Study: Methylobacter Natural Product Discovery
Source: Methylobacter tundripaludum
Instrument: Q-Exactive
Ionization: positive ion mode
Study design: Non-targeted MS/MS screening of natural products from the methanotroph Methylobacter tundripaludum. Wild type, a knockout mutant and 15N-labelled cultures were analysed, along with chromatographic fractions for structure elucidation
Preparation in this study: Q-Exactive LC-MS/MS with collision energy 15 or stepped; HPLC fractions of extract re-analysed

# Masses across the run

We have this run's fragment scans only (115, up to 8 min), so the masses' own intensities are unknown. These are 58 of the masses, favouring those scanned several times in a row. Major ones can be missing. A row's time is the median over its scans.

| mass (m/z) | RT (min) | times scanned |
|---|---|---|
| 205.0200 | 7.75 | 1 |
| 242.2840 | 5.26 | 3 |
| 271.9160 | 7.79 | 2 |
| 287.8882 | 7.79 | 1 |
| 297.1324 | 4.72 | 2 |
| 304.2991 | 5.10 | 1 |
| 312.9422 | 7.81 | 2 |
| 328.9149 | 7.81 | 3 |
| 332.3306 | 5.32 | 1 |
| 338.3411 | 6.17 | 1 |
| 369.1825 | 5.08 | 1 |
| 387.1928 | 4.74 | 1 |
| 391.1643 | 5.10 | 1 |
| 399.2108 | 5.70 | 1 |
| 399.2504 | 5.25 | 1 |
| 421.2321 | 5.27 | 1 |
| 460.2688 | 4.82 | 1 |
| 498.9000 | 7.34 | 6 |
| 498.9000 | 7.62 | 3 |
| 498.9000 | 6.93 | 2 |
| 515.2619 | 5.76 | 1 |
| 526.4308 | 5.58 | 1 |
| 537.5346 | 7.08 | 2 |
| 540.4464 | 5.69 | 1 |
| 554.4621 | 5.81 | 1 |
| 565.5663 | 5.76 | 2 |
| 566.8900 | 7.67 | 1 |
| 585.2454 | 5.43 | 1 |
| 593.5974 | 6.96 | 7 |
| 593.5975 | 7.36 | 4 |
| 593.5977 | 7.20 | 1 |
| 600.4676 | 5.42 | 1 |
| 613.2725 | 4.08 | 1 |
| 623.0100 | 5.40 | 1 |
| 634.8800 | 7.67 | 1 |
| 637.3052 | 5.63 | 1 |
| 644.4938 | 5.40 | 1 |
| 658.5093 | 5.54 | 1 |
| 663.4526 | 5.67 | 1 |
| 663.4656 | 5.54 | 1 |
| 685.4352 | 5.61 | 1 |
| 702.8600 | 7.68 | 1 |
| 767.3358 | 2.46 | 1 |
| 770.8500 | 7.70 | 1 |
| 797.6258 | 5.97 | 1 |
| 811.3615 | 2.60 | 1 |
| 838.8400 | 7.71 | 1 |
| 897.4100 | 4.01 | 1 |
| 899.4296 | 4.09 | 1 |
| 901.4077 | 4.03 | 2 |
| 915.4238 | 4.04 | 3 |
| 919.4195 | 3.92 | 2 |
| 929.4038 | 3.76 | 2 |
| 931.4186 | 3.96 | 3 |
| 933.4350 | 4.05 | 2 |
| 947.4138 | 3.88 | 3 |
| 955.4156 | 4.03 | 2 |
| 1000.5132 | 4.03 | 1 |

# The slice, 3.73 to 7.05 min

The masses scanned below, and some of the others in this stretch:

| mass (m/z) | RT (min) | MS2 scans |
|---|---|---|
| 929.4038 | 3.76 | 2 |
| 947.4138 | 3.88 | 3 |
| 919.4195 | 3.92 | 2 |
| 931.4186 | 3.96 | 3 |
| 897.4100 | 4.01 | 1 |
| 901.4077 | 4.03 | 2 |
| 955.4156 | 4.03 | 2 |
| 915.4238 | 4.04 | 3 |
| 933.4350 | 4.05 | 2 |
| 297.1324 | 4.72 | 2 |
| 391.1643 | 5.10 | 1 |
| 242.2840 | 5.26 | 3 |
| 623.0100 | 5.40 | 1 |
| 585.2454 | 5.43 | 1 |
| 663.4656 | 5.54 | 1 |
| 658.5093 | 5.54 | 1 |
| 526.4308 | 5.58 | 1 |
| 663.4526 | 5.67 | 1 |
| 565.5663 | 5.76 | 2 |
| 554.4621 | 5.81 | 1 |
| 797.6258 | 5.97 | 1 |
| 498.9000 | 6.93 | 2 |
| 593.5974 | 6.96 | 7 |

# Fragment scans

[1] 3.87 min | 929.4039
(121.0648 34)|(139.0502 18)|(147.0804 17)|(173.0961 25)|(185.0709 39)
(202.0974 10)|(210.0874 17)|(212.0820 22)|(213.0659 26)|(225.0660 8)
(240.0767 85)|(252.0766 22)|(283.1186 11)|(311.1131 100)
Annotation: Tentative composition C46H57N8O13+. A better scan would help confirm this. Estimated probability 0.80.
Assigned peaks:
- m/z 252.0766 C14H10N3O2+
- m/z 240.0767 C13H10N3O2+
- m/z 225.0660 C13H9N2O2+
- m/z 213.0659 C12H9N2O2+
- m/z 212.0820 C12H10N3O+
- m/z 210.0874 C9H12N3O3+
- m/z 202.0974 C11H12N3O+
- m/z 185.0709 C11H9N2O+
- m/z 173.0961 C12H13O+
- m/z 147.0804 C10H11O+
- m/z 139.0502 C6H7N2O2+
- m/z 121.0648 C8H9O+

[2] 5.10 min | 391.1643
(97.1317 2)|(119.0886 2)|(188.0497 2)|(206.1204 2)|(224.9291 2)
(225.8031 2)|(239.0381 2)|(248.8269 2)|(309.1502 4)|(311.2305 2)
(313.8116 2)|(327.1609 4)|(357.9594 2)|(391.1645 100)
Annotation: Tentative composition C21H24N2NaO4+. Another ion of the same compound would help confirm this.

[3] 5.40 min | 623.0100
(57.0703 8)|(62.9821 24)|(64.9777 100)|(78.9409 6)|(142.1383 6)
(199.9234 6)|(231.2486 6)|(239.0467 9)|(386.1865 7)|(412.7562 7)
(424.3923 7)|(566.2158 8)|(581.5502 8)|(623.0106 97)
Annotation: By mass alone: 57.0703 C4H9+. No confident formula. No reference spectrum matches.

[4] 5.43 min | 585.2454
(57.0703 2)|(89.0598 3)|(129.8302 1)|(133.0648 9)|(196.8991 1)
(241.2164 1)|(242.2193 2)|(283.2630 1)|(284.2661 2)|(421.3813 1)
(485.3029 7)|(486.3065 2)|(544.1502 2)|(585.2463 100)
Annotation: By mass alone: 89.0598 C4H9O2+, 57.0703 C4H9+. No confident formula. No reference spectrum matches.

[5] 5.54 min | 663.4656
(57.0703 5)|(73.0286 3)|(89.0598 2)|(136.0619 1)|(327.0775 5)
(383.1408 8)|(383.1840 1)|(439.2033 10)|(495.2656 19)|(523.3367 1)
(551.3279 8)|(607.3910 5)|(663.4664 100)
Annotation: The ion is C33H68NaO11+. Another ion of the same compound would help confirm this.

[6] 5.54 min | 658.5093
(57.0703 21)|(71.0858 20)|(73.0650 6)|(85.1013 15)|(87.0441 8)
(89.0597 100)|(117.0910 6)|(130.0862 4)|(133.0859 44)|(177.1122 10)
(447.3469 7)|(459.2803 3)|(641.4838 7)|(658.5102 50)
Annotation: Tentatively C13-Alcohol-10-ethoxylate, CCCCCCCCCCCCCOCCOCCOCCOCCOCCOCCOCCOCCOCCOCCO or a related isomer (C33H68O11, [M+NH4]+). Estimated probability 0.53. Class: Organooxygen compounds.
Possible structures for C33H68O11 [M+NH4]+ (probability):
- C13-Alcohol-10-ethoxylate, CCCCCCCCCCCCCOCCOCCOCCOCCOCCOCCOCCOCCOCCOCCO: 0.38
- CC(C)CCCCCCCCCCOCCOCCOCCOCCOCCOCCOCCOCCOCCOCCO: 0.04
- something else: 0.58
Assigned peaks:
- m/z 658.5102 C33H72NO11+ precursor
- m/z 641.4838 C33H69O11+
- m/z 177.1122 C8H17O4+
- m/z 133.0859 C6H13O3+
- m/z 117.0910 C6H13O2+
- m/z 89.0597 C4H9O2+
- m/z 87.0441 C4H7O2+
- m/z 85.1013 C6H13+
- m/z 73.0650 C4H9O+
- m/z 71.0858 C5H11+
- m/z 57.0703 C4H9+

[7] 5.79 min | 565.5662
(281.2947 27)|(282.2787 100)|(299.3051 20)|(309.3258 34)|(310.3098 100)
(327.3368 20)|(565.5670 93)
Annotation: Tentatively N-[2-(hexadecanoylamino)ethyl]octadecanamide, CCCCCCCCCCCCCCCCCC(=O)NCCNC(=O)CCCCCCCCCCCCCCC or a related isomer (C36H72N2O2, [M+H]+). Estimated probability 0.52. Class: Fatty Acyls.
Possible structures for C36H72N2O2 [M+H]+ (probability):
- N-[2-(hexadecanoylamino)ethyl]octadecanamide, CCCCCCCCCCCCCCCCCC(=O)NCCNC(=O)CCCCCCCCCCCCCCC: 0.43
- something else: 0.57
Assigned peaks:
- m/z 565.5670 C36H73N2O2+ precursor
- m/z 327.3368 C20H43N2O+
- m/z 310.3098 C20H40NO+
- m/z 309.3258 C20H41N2+
- m/z 299.3051 C18H39N2O+
- m/z 282.2787 C18H36NO+
- m/z 281.2947 C18H37N2+

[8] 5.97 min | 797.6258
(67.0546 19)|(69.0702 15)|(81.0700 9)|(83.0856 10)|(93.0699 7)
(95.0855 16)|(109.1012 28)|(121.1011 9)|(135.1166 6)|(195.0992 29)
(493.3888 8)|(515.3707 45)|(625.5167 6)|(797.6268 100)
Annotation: Tentative composition C48H86NaO7+. Estimated probability 0.61. Class: Glycerolipids.
Assigned peaks:
- m/z 797.6268 C48H86NaO7+ precursor
- m/z 195.0992 C9H16NaO3+
- m/z 135.1166 C10H15+
- m/z 121.1011 C9H13+
- m/z 109.1012 C8H13+
- m/z 95.0855 C7H11+
- m/z 93.0699 C7H9+
- m/z 83.0856 C6H11+
- m/z 81.0700 C6H9+
- m/z 69.0702 C5H9+
- m/z 67.0546 C5H7+

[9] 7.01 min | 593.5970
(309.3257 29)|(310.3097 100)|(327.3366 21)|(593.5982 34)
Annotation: Likely CCCCCCCCCCCCCCCCCC(=O)NCCNC(=O)CCCCCCCCCCCCCCCCC or a close isomer (C38H76N2O2, [M+H]+). Estimated probability 0.75. Class: Fatty Acyls.
Assigned peaks:
- m/z 593.5982 C38H77N2O2+ precursor
- m/z 327.3366 C20H43N2O+
- m/z 310.3097 C20H40NO+
- m/z 309.3257 C20H41N2+

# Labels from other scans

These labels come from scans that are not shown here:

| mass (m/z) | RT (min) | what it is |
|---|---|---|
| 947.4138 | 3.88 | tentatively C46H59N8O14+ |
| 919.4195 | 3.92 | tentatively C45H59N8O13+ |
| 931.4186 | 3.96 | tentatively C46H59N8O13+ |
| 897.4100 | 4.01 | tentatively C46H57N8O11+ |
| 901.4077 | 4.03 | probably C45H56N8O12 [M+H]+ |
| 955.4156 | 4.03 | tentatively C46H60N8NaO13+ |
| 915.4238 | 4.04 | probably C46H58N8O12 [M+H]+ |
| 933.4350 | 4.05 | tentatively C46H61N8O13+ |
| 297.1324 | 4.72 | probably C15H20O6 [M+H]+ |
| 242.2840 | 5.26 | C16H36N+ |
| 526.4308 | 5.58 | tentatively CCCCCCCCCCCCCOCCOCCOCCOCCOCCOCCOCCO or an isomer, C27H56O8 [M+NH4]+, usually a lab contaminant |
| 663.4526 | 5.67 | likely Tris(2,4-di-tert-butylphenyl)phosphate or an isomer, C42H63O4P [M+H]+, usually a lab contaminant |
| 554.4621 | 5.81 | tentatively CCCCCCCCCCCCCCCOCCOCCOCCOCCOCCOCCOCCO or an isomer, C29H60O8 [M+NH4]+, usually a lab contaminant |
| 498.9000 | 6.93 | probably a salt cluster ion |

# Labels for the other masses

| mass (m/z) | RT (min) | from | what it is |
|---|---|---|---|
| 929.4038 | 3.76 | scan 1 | tentatively C46H57N8O13+ |
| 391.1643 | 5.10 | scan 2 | tentatively C21H24N2NaO4+ |
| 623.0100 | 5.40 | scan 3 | unassigned |
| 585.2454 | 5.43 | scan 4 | unassigned |
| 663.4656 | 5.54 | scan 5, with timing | probably [M+Na]+ of the molecule that gives 658.5093 (tentatively C13-Alcohol-10-ethoxylate or an isomer), usually a lab contaminant |
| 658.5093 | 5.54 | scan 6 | tentatively C13-Alcohol-10-ethoxylate or an isomer, C33H68O11 [M+NH4]+, usually a lab contaminant |
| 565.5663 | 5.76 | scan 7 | tentatively N-[2-(hexadecanoylamino)ethyl]octadecanamide or an isomer, C36H72N2O2 [M+H]+, usually a lab contaminant |
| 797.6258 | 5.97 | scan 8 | tentatively C48H86NaO7+ |
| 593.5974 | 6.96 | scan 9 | likely CCCCCCCCCCCCCCCCCC(=O)NCCNC(=O)CCCCCCCCCCCCCCCCC or an isomer, C38H76N2O2 [M+H]+, usually a lab contaminant |

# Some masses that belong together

- At 5.54 min, 2 masses probably come from one molecule, tentatively C13-Alcohol-10-ethoxylate or an isomer (C33H68O11), usually a lab contaminant: 658.5093 [M+NH4]+ and 663.4656 [M+Na]+.